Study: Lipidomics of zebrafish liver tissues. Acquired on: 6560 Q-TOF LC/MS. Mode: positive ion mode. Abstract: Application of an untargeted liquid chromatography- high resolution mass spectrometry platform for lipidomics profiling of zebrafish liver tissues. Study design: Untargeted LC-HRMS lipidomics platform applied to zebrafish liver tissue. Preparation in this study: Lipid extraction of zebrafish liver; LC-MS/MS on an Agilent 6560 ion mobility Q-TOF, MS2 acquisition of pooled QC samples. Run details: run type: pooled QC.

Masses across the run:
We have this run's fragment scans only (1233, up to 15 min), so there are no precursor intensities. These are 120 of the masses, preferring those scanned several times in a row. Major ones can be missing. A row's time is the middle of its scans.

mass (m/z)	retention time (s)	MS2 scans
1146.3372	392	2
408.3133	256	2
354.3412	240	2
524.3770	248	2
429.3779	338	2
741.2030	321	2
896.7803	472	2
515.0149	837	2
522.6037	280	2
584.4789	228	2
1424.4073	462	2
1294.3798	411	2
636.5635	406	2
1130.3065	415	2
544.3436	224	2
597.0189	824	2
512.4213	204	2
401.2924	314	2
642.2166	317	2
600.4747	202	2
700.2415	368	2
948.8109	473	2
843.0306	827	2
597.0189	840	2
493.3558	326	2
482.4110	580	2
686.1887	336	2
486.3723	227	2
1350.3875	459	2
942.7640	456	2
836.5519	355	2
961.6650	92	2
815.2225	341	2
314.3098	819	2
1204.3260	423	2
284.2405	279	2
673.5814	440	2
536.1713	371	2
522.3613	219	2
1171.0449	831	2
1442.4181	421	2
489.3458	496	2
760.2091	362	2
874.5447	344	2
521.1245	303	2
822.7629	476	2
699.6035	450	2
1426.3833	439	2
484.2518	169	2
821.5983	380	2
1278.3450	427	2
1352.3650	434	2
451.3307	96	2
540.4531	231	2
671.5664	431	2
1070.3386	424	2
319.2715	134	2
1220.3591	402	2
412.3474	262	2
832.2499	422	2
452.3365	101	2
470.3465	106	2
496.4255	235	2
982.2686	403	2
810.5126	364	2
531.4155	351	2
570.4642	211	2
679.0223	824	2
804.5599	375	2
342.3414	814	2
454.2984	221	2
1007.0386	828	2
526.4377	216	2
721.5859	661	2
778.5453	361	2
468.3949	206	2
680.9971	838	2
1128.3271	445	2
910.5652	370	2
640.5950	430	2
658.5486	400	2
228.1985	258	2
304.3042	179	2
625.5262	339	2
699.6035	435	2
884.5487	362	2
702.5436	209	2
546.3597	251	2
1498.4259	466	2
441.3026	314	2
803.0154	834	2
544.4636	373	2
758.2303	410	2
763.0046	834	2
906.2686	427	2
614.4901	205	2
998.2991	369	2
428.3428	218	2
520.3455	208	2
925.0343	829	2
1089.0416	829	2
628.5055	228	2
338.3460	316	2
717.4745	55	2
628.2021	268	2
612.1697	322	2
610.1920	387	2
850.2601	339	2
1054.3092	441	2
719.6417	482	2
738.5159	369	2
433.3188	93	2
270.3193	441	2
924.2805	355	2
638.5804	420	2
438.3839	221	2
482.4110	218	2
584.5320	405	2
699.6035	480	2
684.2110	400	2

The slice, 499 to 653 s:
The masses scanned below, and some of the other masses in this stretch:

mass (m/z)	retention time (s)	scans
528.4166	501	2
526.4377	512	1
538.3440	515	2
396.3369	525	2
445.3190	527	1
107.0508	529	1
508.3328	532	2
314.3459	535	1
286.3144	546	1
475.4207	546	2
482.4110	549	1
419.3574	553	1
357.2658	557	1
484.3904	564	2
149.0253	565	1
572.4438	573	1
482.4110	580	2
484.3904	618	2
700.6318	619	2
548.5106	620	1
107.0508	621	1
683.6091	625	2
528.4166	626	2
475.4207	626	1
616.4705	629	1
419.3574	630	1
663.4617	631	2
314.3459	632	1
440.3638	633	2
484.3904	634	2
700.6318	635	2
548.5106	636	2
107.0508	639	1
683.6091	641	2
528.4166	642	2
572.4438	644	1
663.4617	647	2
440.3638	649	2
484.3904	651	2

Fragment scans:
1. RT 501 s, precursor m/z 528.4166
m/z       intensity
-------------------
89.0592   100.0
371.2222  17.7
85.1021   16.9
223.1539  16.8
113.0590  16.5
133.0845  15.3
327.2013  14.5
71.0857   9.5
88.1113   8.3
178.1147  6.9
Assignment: Ion C26H58NO9+, likely [M+NH4]+ of C26H54O9; structure open. (p = 0.93).
Ranked candidates for C26H54O9 [M+NH4]+: CCCCCCCCCCOCCOCCOCCOCCOCCOCCOCCOCCO (0.13) | CCCCCCCCC(C)OCCOCCOCCOCCOCCOCCOCCOCCO (in silico) (0.07) | CCCCCCC(CCC)OCCOCCOCCOCCOCCOCCOCCOCCO (0.05) | something else (0.75)
Assigned peaks: 327.2013 = C14H31O8+ | 223.1539 = C10H23O5+ | 113.0590 = C6H9O2+ | 89.0592 = C4H9O2+ | 85.1021 = C6H13+ | 71.0857 = C5H11+

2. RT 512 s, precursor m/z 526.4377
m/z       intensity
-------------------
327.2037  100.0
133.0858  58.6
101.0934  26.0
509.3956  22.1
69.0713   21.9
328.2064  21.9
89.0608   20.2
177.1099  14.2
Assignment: Best ion formula, uncertain: C27H60NO8+. A better scan would help confirm this.

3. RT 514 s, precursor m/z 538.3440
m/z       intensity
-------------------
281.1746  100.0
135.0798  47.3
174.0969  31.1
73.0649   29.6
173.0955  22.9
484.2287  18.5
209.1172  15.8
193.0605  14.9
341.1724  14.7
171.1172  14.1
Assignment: Ion C29H48NO8+, likely [M+NH4]+ of C29H44O8; structure open. (p = 0.91). Class: Benzene and substituted derivatives.
Ranked candidates for C29H44O8 [M+NH4]+: COCC(C)OCC(O)COc1ccc(C(C)(C)c2ccc(OCC(O)COC(C)COC)cc2)cc1 (in silico) (0.19) | something else (0.81)
Assigned peaks: 281.1746 = C16H25O4+ | 209.1172 = C12H17O3+ | 173.0955 = C12H13O+ | 171.1172 = C13H15+ | 135.0798 = C9H11O+ | 73.0649 = C4H9O+

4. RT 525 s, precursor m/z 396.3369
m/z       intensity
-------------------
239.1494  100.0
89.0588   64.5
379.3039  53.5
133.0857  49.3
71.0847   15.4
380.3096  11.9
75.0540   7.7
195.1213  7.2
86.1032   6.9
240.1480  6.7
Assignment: Ion C20H46NO6+, likely [M+NH4]+ of C20H42O6; structure open. (p = 0.97).
Ranked candidates for C20H42O6 [M+NH4]+: 2-[2-[2-[2-(2-decoxyethoxy)ethoxy]ethoxy]ethoxy]ethanol, CCCCCCCCCCOCCOCCOCCOCCOCCO (0.55) | CCCCC(C)CCCCOCCOCCOCCOCCOCCO (0.06) | CCCCCC(CCC)COCCOCCOCCOCCOCCO (0.04) | something else (0.35)
Assigned peaks: 379.3039 = C20H43O6+ loss of NH3 | 239.1494 = C10H23O6+ | 195.1213 = C8H19O5+ | 133.0857 = C6H13O3+ | 89.0588 = C4H9O2+ | 71.0847 = C5H11+

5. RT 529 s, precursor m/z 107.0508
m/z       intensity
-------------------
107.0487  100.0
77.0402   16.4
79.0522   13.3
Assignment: Ion formula C7H7O+; adduct and structure open. A better scan would help confirm this.

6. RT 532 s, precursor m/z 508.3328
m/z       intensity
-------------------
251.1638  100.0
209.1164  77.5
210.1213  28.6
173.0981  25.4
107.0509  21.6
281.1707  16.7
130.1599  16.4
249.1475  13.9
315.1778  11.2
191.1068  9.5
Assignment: Ion C28H46NO7+, likely [M+NH4]+ of C28H42O7; structure open. (p = 0.94). Class: Benzene and substituted derivatives.
Assigned peaks: 315.1778 = C16H27O6+ | 251.1638 = C15H23O3+ | 249.1475 = C15H21O3+ | 209.1164 = C12H17O3+ | 191.1068 = C12H15O2+

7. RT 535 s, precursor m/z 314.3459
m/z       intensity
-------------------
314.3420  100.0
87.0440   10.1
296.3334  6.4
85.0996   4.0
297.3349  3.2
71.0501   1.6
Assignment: Best ion formula, uncertain: C20H44NO+. A better scan would help confirm this.

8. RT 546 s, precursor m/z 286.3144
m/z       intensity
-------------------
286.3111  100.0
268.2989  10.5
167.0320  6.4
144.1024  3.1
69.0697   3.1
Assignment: Likely the lipid SPB 18:0;O (C18H39NO, [M+H]+). (p = 0.70).
Assigned peaks: 286.3111 = C18H40NO+ precursor | 268.2989 = C18H38N+ loss of H2O | 69.0697 = C5H9+

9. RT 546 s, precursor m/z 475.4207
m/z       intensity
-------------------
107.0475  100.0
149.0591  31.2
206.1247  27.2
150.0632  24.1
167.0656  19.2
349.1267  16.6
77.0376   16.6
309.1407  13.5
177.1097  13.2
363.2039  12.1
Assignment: Ion formula C31H55O3+; adduct and structure open. A better scan would help confirm this. Much of the strong signal is not assigned to this ion.

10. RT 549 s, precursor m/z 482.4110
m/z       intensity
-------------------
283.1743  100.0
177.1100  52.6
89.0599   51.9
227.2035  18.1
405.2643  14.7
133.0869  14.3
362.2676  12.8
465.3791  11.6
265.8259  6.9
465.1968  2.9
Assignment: Ion C25H56NO7+, likely [M+NH4]+ of C25H52O7; structure open. (p = 0.90).
Ranked candidates for C25H52O7 [M+NH4]+: CCCCCCCCCCCCCOCCOCCOCCOCCOCCOCCO (0.19) | CCCCCCCCCCCC(C)OCCOCCOCCOCCOCCOCCO (in silico) (0.10) | something else (0.71)
Assigned peaks: 465.3791 = C25H53O7+ loss of NH3 | 283.1743 = C12H27O7+

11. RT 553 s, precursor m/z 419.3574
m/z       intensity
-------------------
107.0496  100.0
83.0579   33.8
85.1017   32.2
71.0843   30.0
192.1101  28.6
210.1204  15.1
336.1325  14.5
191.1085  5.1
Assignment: Best ion formula, uncertain: C27H47O3+. (p = 0.55).
Ranked candidates for C27H46O3 [M+H]+: octadecyl 3-(4-hydroxyphenyl)propanoate, CCCCCCCCCCCCCCCCCCOC(=O)CCc1ccc(O)cc1 (0.34) | nonadecyl 2-(4-hydroxyphenyl)acetate, CCCCCCCCCCCCCCCCCCCOC(=O)Cc1ccc(O)cc1 (0.04) | 3-(4-octadecoxyphenyl)propanoic acid, CCCCCCCCCCCCCCCCCCOc1ccc(CCC(=O)O)cc1 (0.03) | something else (0.59)
Assigned peaks: 107.0496 = C7H7O+ | 85.1017 = C6H13+

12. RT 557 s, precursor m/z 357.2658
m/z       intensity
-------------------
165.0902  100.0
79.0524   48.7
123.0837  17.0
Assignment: Best ion formula, uncertain: C20H37O5+. (p = 0.50).
Ranked candidates for C20H36O5 [M+H]+: 2-(2,4,6-trihydroxypentadecyl)-2,3-dihydropyran-6-one, CCCCCCCCCC(O)CC(O)CC(O)CC1CC=CC(=O)O1 (0.35) | something else (0.65)
Assigned peaks: 165.0902 = C10H13O2+

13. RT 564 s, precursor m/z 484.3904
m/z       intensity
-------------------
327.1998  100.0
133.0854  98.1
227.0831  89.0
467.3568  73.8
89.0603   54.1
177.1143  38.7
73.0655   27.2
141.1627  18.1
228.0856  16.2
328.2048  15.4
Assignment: Ion formula C24H54NO8+; adduct and structure open. (p = 1.00). Class: Organooxygen compounds.
Assigned peaks: 467.3568 = C24H51O8+ loss of NH3 | 327.1998 = C14H31O8+ | 177.1143 = C11H15NO+• | 141.1627 = C10H21+ | 133.0854 = C6H13O3+ | 89.0603 = C4H9O2+ | 73.0655 = C4H9O+

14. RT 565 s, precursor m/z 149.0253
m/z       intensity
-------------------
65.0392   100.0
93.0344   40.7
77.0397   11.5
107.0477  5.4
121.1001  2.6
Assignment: Ion formula C8H5O3+; adduct and structure open. (p = 0.92).
Assigned peaks: 93.0344 = C6H5O+ loss of C2O2 | 65.0392 = C5H5+ loss of C3O3

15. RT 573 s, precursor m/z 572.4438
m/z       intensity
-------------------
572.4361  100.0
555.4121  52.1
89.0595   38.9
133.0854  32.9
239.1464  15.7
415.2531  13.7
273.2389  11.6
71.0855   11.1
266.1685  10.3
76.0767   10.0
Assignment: Ion C28H62NO10+, likely [M+NH4]+ of C28H58O10; structure open. A better scan would help confirm this. (p = 0.84).
Ranked candidates for C28H58O10 [M+NH4]+: CCCCCCCCCCOCCOCCOCCOCCOCCOCCOCCOCCOCCO (0.11) | CCCCCCC(CCC)OCCOCCOCCOCCOCCOCCOCCOCCOCCO (0.04) | CCCCCCCCC(C)OCCOCCOCCOCCOCCOCCOCCOCCOCCO (in silico) (0.03) | something else (0.82)
Assigned peaks: 572.4361 = C28H62NO10+ precursor | 555.4121 = C28H59O10+ loss of NH3 | 415.2531 = C18H39O10+ | 133.0854 = C6H13O3+ | 89.0595 = C4H9O2+ | 71.0855 = C5H11+

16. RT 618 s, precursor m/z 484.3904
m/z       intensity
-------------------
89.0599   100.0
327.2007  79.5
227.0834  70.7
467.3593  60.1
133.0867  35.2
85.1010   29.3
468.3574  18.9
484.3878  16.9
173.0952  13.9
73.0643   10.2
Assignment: Tentatively CCCCCCCCCCOCCOCCOCCOCCOCCOCCOCCO or a related isomer (C24H50O8, [M+NH4]+). (p = 0.51). Class: Organooxygen compounds.
Ranked candidates for C24H50O8 [M+NH4]+: CCCCCCCCCCOCCOCCOCCOCCOCCOCCOCCO (0.46) | CCCCCC(CCC)COCCOCCOCCOCCOCCOCCOCCO (0.06) | CC(C)CCCCCCCOCCOCCOCCOCCOCCOCCOCCO (0.03) | something else (0.45)
Assigned peaks: 484.3878 = C24H54NO8+ precursor | 467.3593 = C24H51O8+ loss of NH3 | 327.2007 = C14H31O8+ | 173.0952 = C12H13O+ | 133.0867 = C6H13O3+ | 89.0599 = C4H9O2+ | 85.1010 = C6H13+ | 73.0643 = C4H9O+

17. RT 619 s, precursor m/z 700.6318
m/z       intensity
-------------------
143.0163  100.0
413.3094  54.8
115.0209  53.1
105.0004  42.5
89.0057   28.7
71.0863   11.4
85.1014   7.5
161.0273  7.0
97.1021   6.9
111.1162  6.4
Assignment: Best ion formula, uncertain: C42H86NO4S+. (p = 0.58).
Assigned peaks: 161.0273 = C6H9O3S+ | 143.0163 = C6H7O2S+ | 115.0209 = C5H7OS+ | 111.1162 = C8H15+ | 105.0004 = C3H5O2S+ | 97.1021 = C7H13+ | 89.0057 = C3H5OS+ | 85.1014 = C6H13+ | 71.0863 = C5H11+

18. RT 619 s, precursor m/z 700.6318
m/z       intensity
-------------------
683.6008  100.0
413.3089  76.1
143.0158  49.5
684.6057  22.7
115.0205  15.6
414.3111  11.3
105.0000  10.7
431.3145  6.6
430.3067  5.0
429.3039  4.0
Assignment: Best ion formula, uncertain: C42H86NO4S+. (p = 0.53).
Ranked candidates for C42H82O4S [M+NH4]+: octadecyl 3-(3-octadecoxy-3-oxopropyl)sulfanylpropanoate, CCCCCCCCCCCCCCCCCCOC(=O)CCSCCC(=O)OCCCCCCCCCCCCCCCCCC (0.44) | something else (0.56)
Assigned peaks: 683.6008 = C42H83O4S+ loss of NH3 | 143.0158 = C6H7O2S+ | 115.0205 = C5H7OS+ | 105.0000 = C3H5O2S+

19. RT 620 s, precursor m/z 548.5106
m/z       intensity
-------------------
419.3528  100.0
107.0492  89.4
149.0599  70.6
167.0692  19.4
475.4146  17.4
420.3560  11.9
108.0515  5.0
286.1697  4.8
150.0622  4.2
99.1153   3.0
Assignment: [M+NH4]+ of C35H62O3; probably Irganox 1076, CCCCCCCCCCCCCCCCCCOC(=O)CCc1cc(C(C)(C)C)c(O)c(C(C)(C)C)c1 or a near isomer. (p = 0.72). Class: Fatty Acyls.
Assigned peaks: 475.4146 = C31H55O3+ loss of C4H11N | 419.3528 = C27H47O3+ | 167.0692 = C9H11O3+ | 149.0599 = C9H9O2+ | 107.0492 = C7H7O+

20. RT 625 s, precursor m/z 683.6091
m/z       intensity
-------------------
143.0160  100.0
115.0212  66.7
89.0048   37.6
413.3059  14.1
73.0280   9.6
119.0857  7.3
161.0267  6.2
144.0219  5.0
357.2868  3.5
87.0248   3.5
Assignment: Ion C42H83O4S+, likely [M+H]+ of C42H82O4S; structure open. (p = 0.75).
Ranked candidates for C42H82O4S [M+H]+: octadecyl 3-(3-octadecoxy-3-oxopropyl)sulfanylpropanoate, CCCCCCCCCCCCCCCCCCOC(=O)CCSCCC(=O)OCCCCCCCCCCCCCCCCCC (0.45) | CC(C)CCCCCCCCCCCCCCCOC(=O)CCSCCC(=O)OCCCCCCCCCCCCCCCC(C)C (0.04) | something else (0.51)
Assigned peaks: 413.3059 = C24H45O3S+ | 161.0267 = C6H9O3S+ | 143.0160 = C6H7O2S+ | 119.0857 = C9H11+ | 115.0212 = C5H7OS+ | 89.0048 = C3H5OS+ | 73.0280 = C3H5O2+

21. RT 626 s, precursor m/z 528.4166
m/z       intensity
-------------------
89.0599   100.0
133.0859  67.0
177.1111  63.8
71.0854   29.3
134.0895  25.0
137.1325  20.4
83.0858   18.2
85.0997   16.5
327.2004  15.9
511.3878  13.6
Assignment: Tentatively CCCCCCCCCCOCCOCCOCCOCCOCCOCCOCCOCCO or a related isomer (C26H54O9, [M+NH4]+). (p = 0.67). Class: Organooxygen compounds.
Assigned peaks: 327.2004 = C14H31O8+ | 177.1111 = C8H17O4+ | 137.1325 = C10H17+ | 133.0859 = C6H13O3+ | 89.0599 = C4H9O2+ | 83.0858 = C6H11+ | 71.0854 = C5H11+

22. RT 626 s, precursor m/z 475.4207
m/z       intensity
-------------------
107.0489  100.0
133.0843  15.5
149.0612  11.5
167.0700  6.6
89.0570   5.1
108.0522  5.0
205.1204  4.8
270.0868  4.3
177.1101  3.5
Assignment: Tentatively octadecyl 3-(3-tert-butyl-4-hydroxyphenyl)propanoate, CCCCCCCCCCCCCCCCCCOC(=O)CCc1ccc(O)c(C(C)(C)C)c1 or a related isomer (C31H54O3, [M+H]+). A better scan would help confirm this. (p = 0.65).
Assigned peaks: 167.0700 = C9H11O3+ | 107.0489 = C7H7O+

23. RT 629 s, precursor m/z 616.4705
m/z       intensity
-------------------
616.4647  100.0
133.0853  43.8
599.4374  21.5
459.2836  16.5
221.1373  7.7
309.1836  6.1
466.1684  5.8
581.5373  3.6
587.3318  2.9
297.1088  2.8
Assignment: Best ion formula, uncertain: C30H66NO11+. (p = 0.59).
Ranked candidates for C30H62O11 [M+NH4]+: CCCCCCCCCCOCCOCCOCCOCCOCCOCCOCCOCCOCCOCCO (0.30) | CCCCCCC(CCC)OCCOCCOCCOCCOCCOCCOCCOCCOCCOCCO (0.04) | something else (0.66)
Assigned peaks: 616.4647 = C30H66NO11+ precursor | 599.4374 = C30H63O11+ loss of NH3 | 309.1836 = C21H25O2+ | 221.1373 = C10H21O5+ | 133.0853 = C6H13O3+

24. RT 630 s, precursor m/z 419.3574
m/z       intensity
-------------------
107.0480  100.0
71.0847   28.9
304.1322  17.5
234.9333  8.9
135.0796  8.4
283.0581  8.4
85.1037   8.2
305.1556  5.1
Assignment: Tentatively octadecyl 3-(4-hydroxyphenyl)propanoate, CCCCCCCCCCCCCCCCCCOC(=O)CCc1ccc(O)cc1 or a related isomer (C27H46O3, [M+H]+). (p = 0.51).
Ranked candidates for C27H46O3 [M+H]+: octadecyl 3-(4-hydroxyphenyl)propanoate, CCCCCCCCCCCCCCCCCCOC(=O)CCc1ccc(O)cc1 (0.38) | something else (0.62)
Assigned peaks: 135.0796 = C9H11O+ | 107.0480 = C7H7O+ | 71.0847 = C5H11+

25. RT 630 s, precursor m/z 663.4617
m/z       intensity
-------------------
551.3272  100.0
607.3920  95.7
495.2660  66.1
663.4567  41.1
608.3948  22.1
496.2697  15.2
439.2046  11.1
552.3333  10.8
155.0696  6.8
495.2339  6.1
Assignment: Likely Tris(2,4-di-tert-butylphenyl)phosphate, CC(C)(C)c1ccc(OP(=O)(Oc2ccc(C(C)(C)C)cc2C(C)(C)C)Oc2ccc(C(C)(C)C)cc2C(C)(C)C)c(C(C)(C)C)c1 (C42H63O4P, [M+H]+). (p = 0.87). Class: Organic phosphoric acids and derivatives.
Ranked candidates for C42H63O4P [M+H]+: Tris(2,4-di-tert-butylphenyl)phosphate, CC(C)(C)c1ccc(OP(=O)(Oc2ccc(C(C)(C)C)cc2C(C)(C)C)Oc2ccc(C(C)(C)C)cc2C(C)(C)C)c(C(C)(C)C)c1 (0.87) | something else (0.13)
Assigned peaks: 663.4567 = C42H64O4P+ precursor | 607.3920 = C38H56O4P+ loss of C4H8 | 551.3272 = C34H48O4P+ | 495.2660 = C30H40O4P+ | 439.2046 = C26H32O4P+

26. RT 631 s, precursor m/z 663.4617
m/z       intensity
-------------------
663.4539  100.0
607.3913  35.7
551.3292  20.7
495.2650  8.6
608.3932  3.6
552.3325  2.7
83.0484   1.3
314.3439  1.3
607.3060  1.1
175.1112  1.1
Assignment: [M+H]+ of C42H63O4P; probably Tris(2,4-di-tert-butylphenyl)phosphate, CC(C)(C)c1ccc(OP(=O)(Oc2ccc(C(C)(C)C)cc2C(C)(C)C)Oc2ccc(C(C)(C)C)cc2C(C)(C)C)c(C(C)(C)C)c1 or a near isomer. (p = 0.77). Class: Organic phosphoric acids and derivatives.
Ranked candidates for C42H63O4P [M+H]+: Tris(2,4-di-tert-butylphenyl)phosphate, CC(C)(C)c1ccc(OP(=O)(Oc2ccc(C(C)(C)C)cc2C(C)(C)C)Oc2ccc(C(C)(C)C)cc2C(C)(C)C)c(C(C)(C)C)c1 (0.38) | something else (0.62)
Assigned peaks: 663.4539 = C42H64O4P+ precursor | 607.3913 = C38H56O4P+ loss of C4H8 | 551.3292 = C34H48O4P+ | 495.2650 = C30H40O4P+

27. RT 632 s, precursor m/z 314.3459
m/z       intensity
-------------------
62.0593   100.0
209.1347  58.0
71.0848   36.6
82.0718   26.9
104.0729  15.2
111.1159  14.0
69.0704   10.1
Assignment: Best ion formula, uncertain: C20H44NO+. A better scan would help confirm this. (p = 0.79).
Ranked candidates for C20H43NO [M+H]+: Paecilaminol, CCC(C)CC(C)CCCCCCCCCCC(O)C(C)N (0.28) | 19-(methylamino)nonadecan-1-ol, CNCCCCCCCCCCCCCCCCCCCO (0.03) | something else (0.69)
Assigned peaks: 111.1159 = C8H15+ | 71.0848 = C5H11+ | 69.0704 = C5H9+ | 62.0593 = C2H8NO+

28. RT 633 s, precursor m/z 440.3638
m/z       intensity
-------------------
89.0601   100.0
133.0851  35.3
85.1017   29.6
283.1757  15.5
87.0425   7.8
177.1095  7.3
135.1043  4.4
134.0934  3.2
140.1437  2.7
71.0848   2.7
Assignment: Tentatively CCCCCCCCCCOCCOCCOCCOCCOCCOCCO or a related isomer (C22H46O7, [M+NH4]+). (p = 0.51). Class: Organooxygen compounds.
Ranked candidates for C22H46O7 [M+NH4]+: CCCCCCCCCCOCCOCCOCCOCCOCCOCCO (0.27) | CC(C)CCCCCCCOCCOCCOCCOCCOCCOCCO (0.06) | something else (0.67)
Assigned peaks: 283.1757 = C12H27O7+ | 133.0851 = C6H13O3+ | 89.0601 = C4H9O2+ | 85.1017 = C6H13+

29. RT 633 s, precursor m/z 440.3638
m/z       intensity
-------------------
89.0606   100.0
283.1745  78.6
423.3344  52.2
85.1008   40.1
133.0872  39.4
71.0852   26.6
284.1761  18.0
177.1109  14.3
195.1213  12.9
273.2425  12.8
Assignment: Tentatively CCCCCCCCCCOCCOCCOCCOCCOCCOCCO or a related isomer (C22H46O7, [M+NH4]+). (p = 0.50). Class: Organooxygen compounds.
Ranked candidates for C22H46O7 [M+NH4]+: CCCCCCCCCCOCCOCCOCCOCCOCCOCCO (0.42) | CCCCCCCCC(C)OCCOCCOCCOCCOCCOCCO (in silico) (0.05) | CCCCCC(CCC)COCCOCCOCCOCCOCCOCCO (0.05) | something else (0.48)
Assigned peaks: 283.1745 = C12H27O7+ | 195.1213 = C8H19O5+ | 177.1109 = C8H17O4+ | 89.0606 = C4H9O2+ | 85.1008 = C6H13+ | 71.0852 = C5H11+

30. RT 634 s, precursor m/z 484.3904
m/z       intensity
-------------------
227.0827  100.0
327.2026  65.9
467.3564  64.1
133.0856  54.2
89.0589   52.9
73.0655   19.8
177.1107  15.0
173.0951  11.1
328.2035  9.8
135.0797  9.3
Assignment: Ion formula C24H54NO8+; adduct and structure open. (p = 1.00). Class: Organooxygen compounds.
Assigned peaks: 467.3564 = C24H51O8+ loss of NH3 | 327.2026 = C14H31O8+ | 177.1107 = C8H17O4+ | 173.0951 = C12H13O+ | 135.0797 = C9H11O+ | 133.0856 = C6H13O3+ | 89.0589 = C4H9O2+ | 73.0655 = C4H9O+

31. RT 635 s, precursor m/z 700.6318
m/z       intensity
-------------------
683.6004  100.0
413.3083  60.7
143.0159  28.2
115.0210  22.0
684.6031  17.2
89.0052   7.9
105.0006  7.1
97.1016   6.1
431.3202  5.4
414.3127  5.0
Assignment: Best ion formula, uncertain: C42H86NO4S+. (p = 0.53).
Ranked candidates for C42H82O4S [M+NH4]+: octadecyl 3-(3-octadecoxy-3-oxopropyl)sulfanylpropanoate, CCCCCCCCCCCCCCCCCCOC(=O)CCSCCC(=O)OCCCCCCCCCCCCCCCCCC (0.44) | something else (0.56)
Assigned peaks: 683.6004 = C42H83O4S+ loss of NH3 | 431.3202 = C24H47O4S+ | 143.0159 = C6H7O2S+ | 115.0210 = C5H7OS+ | 105.0006 = C3H5O2S+ | 97.1016 = C7H13+ | 89.0052 = C3H5OS+

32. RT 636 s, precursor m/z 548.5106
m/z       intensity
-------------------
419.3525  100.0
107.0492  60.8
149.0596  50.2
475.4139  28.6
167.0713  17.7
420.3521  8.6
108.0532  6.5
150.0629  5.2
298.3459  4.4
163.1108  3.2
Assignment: [M+NH4]+ of C35H62O3; probably Irganox 1076, CCCCCCCCCCCCCCCCCCOC(=O)CCc1cc(C(C)(C)C)c(O)c(C(C)(C)C)c1 or a near isomer. (p = 0.71). Class: Fatty Acyls.
Assigned peaks: 475.4139 = C31H55O3+ loss of C4H11N | 419.3525 = C27H47O3+ | 298.3459 = C20H44N+ | 149.0596 = C9H9O2+ | 107.0492 = C7H7O+

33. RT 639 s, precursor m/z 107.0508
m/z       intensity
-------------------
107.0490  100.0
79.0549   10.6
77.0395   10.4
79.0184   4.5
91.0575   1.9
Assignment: Best ion formula, uncertain: C7H7O+. Possibly formed in the source. (p = 0.75).
Assigned peaks: 107.0490 = C7H7O+ precursor | 79.0549 = C6H7+ loss of CO | 79.0184 = C5H3O+ loss of C2H4 | 77.0395 = C6H5+ loss of CH2O

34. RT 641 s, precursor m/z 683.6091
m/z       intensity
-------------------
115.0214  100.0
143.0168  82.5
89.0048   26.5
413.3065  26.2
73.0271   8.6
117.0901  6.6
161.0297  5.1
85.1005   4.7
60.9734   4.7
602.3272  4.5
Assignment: Ion C42H83O4S+, likely [M+H]+ of C42H82O4S; structure open. (p = 0.74).
Ranked candidates for C42H82O4S [M+H]+: octadecyl 3-(3-octadecoxy-3-oxopropyl)sulfanylpropanoate, CCCCCCCCCCCCCCCCCCOC(=O)CCSCCC(=O)OCCCCCCCCCCCCCCCCCC (0.45) | CC(C)CCCCCCCCCCCCCCCOC(=O)CCSCCC(=O)OCCCCCCCCCCCCCCCC(C)C (0.04) | something else (0.51)
Assigned peaks: 413.3065 = C24H45O3S+ | 143.0168 = C6H7O2S+ | 117.0901 = C6H13O2+ | 115.0214 = C5H7OS+ | 89.0048 = C3H5OS+ | 85.1005 = C6H13+ | 60.9734 = CHOS+

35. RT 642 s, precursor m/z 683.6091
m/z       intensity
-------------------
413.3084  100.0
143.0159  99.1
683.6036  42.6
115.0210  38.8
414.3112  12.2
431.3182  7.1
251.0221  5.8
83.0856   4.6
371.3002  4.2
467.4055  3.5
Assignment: Tentatively octadecyl 3-(3-octadecoxy-3-oxopropyl)sulfanylpropanoate, CCCCCCCCCCCCCCCCCCOC(=O)CCSCCC(=O)OCCCCCCCCCCCCCCCCCC or a related isomer (C42H82O4S, [M+H]+). (p = 0.61).
Assigned peaks: 683.6036 = C42H83O4S+ precursor | 431.3182 = C24H47O4S+ | 413.3084 = C24H45O3S+ | 143.0159 = C6H7O2S+ | 115.0210 = C5H7OS+ | 83.0856 = C6H11+

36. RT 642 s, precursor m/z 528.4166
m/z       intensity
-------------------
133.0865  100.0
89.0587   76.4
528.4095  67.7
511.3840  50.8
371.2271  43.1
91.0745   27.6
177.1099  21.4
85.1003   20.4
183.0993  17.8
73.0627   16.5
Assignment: Tentatively CCCCCCCCCCOCCOCCOCCOCCOCCOCCOCCOCCO or a related isomer (C26H54O9, [M+NH4]+). (p = 0.58). Class: Organooxygen compounds.
Assigned peaks: 528.4095 = C26H58NO9+ precursor | 511.3840 = C26H55O9+ loss of NH3 | 371.2271 = C16H35O9+ | 133.0865 = C6H13O3+ | 91.0745 = C4H11O2+ | 89.0587 = C4H9O2+ | 85.1003 = C6H13+

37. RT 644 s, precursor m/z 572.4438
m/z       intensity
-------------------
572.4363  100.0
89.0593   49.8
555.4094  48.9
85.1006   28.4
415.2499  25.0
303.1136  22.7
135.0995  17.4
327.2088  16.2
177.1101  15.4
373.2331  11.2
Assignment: Best ion formula, uncertain: C28H62NO10+. A better scan would help confirm this. (p = 0.68).
Ranked candidates for C28H58O10 [M+NH4]+: CCCCCCCCCCOCCOCCOCCOCCOCCOCCOCCOCCOCCO (0.27) | something else (0.73)
Assigned peaks: 572.4363 = C28H62NO10+ precursor | 555.4094 = C28H59O10+ loss of NH3 | 89.0593 = C4H9O2+ | 85.1006 = C6H13+

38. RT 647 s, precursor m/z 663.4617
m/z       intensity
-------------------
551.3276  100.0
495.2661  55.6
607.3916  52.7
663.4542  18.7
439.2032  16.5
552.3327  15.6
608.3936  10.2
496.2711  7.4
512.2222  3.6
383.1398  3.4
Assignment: Likely Tris(2,4-di-tert-butylphenyl)phosphate, CC(C)(C)c1ccc(OP(=O)(Oc2ccc(C(C)(C)C)cc2C(C)(C)C)Oc2ccc(C(C)(C)C)cc2C(C)(C)C)c(C(C)(C)C)c1 (C42H63O4P, [M+H]+). (p = 0.82).
Ranked candidates for C42H63O4P [M+H]+: Tris(2,4-di-tert-butylphenyl)phosphate, CC(C)(C)c1ccc(OP(=O)(Oc2ccc(C(C)(C)C)cc2C(C)(C)C)Oc2ccc(C(C)(C)C)cc2C(C)(C)C)c(C(C)(C)C)c1 (0.82) | something else (0.18)
Assigned peaks: 663.4542 = C42H64O4P+ precursor | 607.3916 = C38H56O4P+ loss of C4H8 | 551.3276 = C34H48O4P+ | 495.2661 = C30H40O4P+ | 439.2032 = C26H32O4P+

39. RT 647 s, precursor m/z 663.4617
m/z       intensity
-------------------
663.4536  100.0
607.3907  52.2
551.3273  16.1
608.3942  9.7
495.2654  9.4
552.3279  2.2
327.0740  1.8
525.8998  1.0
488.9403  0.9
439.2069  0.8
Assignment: Likely Tris(2,4-di-tert-butylphenyl)phosphate, CC(C)(C)c1ccc(OP(=O)(Oc2ccc(C(C)(C)C)cc2C(C)(C)C)Oc2ccc(C(C)(C)C)cc2C(C)(C)C)c(C(C)(C)C)c1 (C42H63O4P, [M+H]+). (p = 0.88). Class: Organic phosphoric acids and derivatives.
Ranked candidates for C42H63O4P [M+H]+: Tris(2,4-di-tert-butylphenyl)phosphate, CC(C)(C)c1ccc(OP(=O)(Oc2ccc(C(C)(C)C)cc2C(C)(C)C)Oc2ccc(C(C)(C)C)cc2C(C)(C)C)c(C(C)(C)C)c1 (0.88) | something else (0.12)
Assigned peaks: 663.4536 = C42H64O4P+ precursor | 607.3907 = C38H56O4P+ loss of C4H8 | 551.3273 = C34H48O4P+ | 495.2654 = C30H40O4P+

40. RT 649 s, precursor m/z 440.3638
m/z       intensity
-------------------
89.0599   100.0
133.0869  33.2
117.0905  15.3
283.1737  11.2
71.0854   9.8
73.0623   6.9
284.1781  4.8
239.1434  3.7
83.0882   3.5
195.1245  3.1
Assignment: Tentatively CCCCCCCCCCOCCOCCOCCOCCOCCOCCO or a related isomer (C22H46O7, [M+NH4]+). (p = 0.60). Class: Organooxygen compounds.
Assigned peaks: 283.1737 = C12H27O7+ | 133.0869 = C6H13O3+ | 117.0905 = C6H13O2+ | 89.0599 = C4H9O2+ | 71.0854 = C5H11+

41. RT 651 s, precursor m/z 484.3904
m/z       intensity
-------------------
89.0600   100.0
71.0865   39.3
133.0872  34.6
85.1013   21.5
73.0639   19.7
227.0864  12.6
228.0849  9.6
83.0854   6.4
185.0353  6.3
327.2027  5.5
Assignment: Tentatively CCCCCCCCCCOCCOCCOCCOCCOCCOCCOCCO or a related isomer (C24H50O8, [M+NH4]+). (p = 0.52). Class: Organooxygen compounds.
Ranked candidates for C24H50O8 [M+NH4]+: CCCCCCCCCCOCCOCCOCCOCCOCCOCCOCCO (0.37) | CC(C)CCCCCCCOCCOCCOCCOCCOCCOCCOCCO (0.03) | something else (0.60)
Assigned peaks: 327.2027 = C14H31O8+ | 89.0600 = C4H9O2+ | 85.1013 = C6H13+ | 83.0854 = C6H11+ | 73.0639 = C4H9O+ | 71.0865 = C5H11+

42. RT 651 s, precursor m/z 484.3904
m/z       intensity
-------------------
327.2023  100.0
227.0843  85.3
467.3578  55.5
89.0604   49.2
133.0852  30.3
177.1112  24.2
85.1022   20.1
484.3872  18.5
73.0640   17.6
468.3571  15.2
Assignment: Tentatively CCCCCCCCCCOCCOCCOCCOCCOCCOCCOCCO or a related isomer (C24H50O8, [M+NH4]+). (p = 0.51).
Ranked candidates for C24H50O8 [M+NH4]+: CCCCCCCCCCOCCOCCOCCOCCOCCOCCOCCO (0.46) | CCCCCC(CCC)COCCOCCOCCOCCOCCOCCOCCO (0.06) | CC(C)CCCCCCCOCCOCCOCCOCCOCCOCCOCCO (0.03) | something else (0.45)
Assigned peaks: 484.3872 = C24H54NO8+ precursor | 467.3578 = C24H51O8+ loss of NH3 | 327.2023 = C14H31O8+ | 177.1112 = C8H17O4+ | 133.0852 = C6H13O3+ | 89.0604 = C4H9O2+ | 73.0640 = C4H9O+

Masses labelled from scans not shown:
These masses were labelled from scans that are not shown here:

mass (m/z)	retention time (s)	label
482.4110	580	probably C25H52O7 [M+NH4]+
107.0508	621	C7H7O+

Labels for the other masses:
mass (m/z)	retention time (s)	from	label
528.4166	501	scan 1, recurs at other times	probably C26H54O9 [M+NH4]+ (perhaps background, or a peak's tail)
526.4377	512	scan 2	tentatively C27H60NO8+
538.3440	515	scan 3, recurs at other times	probably C29H44O8 [M+NH4]+ (perhaps background, or a peak's tail)
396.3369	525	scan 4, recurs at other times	probably C20H42O6 [M+NH4]+ (perhaps background, or a peak's tail)
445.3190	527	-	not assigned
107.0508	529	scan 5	probably C7H7O+
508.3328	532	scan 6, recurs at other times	probably C28H42O7 [M+NH4]+ (perhaps background, or a peak's tail)
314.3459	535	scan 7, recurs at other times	tentatively C20H44NO+ (perhaps background, or a peak's tail)
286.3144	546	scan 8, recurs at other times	likely SPB 18:0;O, C18H39NO [M+H]+ (perhaps background, or a peak's tail)
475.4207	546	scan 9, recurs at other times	probably C31H55O3+ (the spectrum may be mixed) (perhaps background, or a peak's tail)
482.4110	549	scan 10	probably C25H52O7 [M+NH4]+
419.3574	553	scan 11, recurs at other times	tentatively C27H47O3+ (perhaps background, or a peak's tail)
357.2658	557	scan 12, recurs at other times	tentatively C20H37O5+ (perhaps background, or a peak's tail)
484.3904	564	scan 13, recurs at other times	C24H54NO8+ (perhaps background, or a peak's tail)
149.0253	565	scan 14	C8H5O3+
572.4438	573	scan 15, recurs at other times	probably C28H58O10 [M+NH4]+ (perhaps background, or a peak's tail)
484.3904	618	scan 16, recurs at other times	tentatively CCCCCCCCCCOCCOCCOCCOCCOCCOCCOCCO or an isomer, C24H50O8 [M+NH4]+, usually a lab contaminant (perhaps background, or a peak's tail)
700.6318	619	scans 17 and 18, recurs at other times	tentatively C42H86NO4S+ (perhaps background, or a peak's tail)
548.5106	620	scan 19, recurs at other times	likely Irganox 1076 or an isomer, C35H62O3 [M+NH4]+, usually a lab contaminant (perhaps background, or a peak's tail)
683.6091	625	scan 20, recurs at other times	probably C42H82O4S [M+H]+ (perhaps background, or a peak's tail)
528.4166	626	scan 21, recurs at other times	tentatively CCCCCCCCCCOCCOCCOCCOCCOCCOCCOCCOCCO or an isomer, C26H54O9 [M+NH4]+, usually a lab contaminant (perhaps background, or a peak's tail)
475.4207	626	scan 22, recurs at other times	tentatively octadecyl 3-(3-tert-butyl-4-hydroxyphenyl)propanoate or an isomer, C31H54O3 [M+H]+, usually a lab contaminant (perhaps background, or a peak's tail)
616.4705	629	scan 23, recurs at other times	tentatively C30H66NO11+ (perhaps background, or a peak's tail)
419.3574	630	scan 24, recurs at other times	tentatively octadecyl 3-(4-hydroxyphenyl)propanoate or an isomer, C27H46O3 [M+H]+, usually a lab contaminant (perhaps background, or a peak's tail)
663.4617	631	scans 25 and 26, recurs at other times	likely Tris(2,4-di-tert-butylphenyl)phosphate, C42H63O4P [M+H]+, usually a lab contaminant (perhaps background, or a peak's tail)
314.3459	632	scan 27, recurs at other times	tentatively C20H44NO+ (perhaps background, or a peak's tail)
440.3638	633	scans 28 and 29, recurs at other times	tentatively CCCCCCCCCCOCCOCCOCCOCCOCCOCCO or an isomer, C22H46O7 [M+NH4]+, usually a lab contaminant (perhaps background, or a peak's tail)
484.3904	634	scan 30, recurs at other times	C24H54NO8+ (perhaps background, or a peak's tail)
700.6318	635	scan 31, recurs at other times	tentatively C42H86NO4S+ (perhaps background, or a peak's tail)
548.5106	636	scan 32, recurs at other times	likely Irganox 1076 or an isomer, C35H62O3 [M+NH4]+, usually a lab contaminant (perhaps background, or a peak's tail)
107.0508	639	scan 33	tentatively C7H7O+
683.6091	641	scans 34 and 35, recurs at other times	tentatively octadecyl 3-(3-octadecoxy-3-oxopropyl)sulfanylpropanoate or an isomer, C42H82O4S [M+H]+, usually a lab contaminant (perhaps background, or a peak's tail)
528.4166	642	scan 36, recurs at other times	tentatively CCCCCCCCCCOCCOCCOCCOCCOCCOCCOCCOCCO or an isomer, C26H54O9 [M+NH4]+, usually a lab contaminant (perhaps background, or a peak's tail)
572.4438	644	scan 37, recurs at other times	tentatively C28H62NO10+ (perhaps background, or a peak's tail)
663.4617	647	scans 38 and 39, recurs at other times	likely Tris(2,4-di-tert-butylphenyl)phosphate, C42H63O4P [M+H]+, usually a lab contaminant (perhaps background, or a peak's tail)
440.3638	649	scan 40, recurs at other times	tentatively CCCCCCCCCCOCCOCCOCCOCCOCCOCCO or an isomer, C22H46O7 [M+NH4]+, usually a lab contaminant (perhaps background, or a peak's tail)
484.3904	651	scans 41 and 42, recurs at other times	tentatively CCCCCCCCCCOCCOCCOCCOCCOCCOCCOCCO or an isomer, C24H50O8 [M+NH4]+, usually a lab contaminant (perhaps background, or a peak's tail)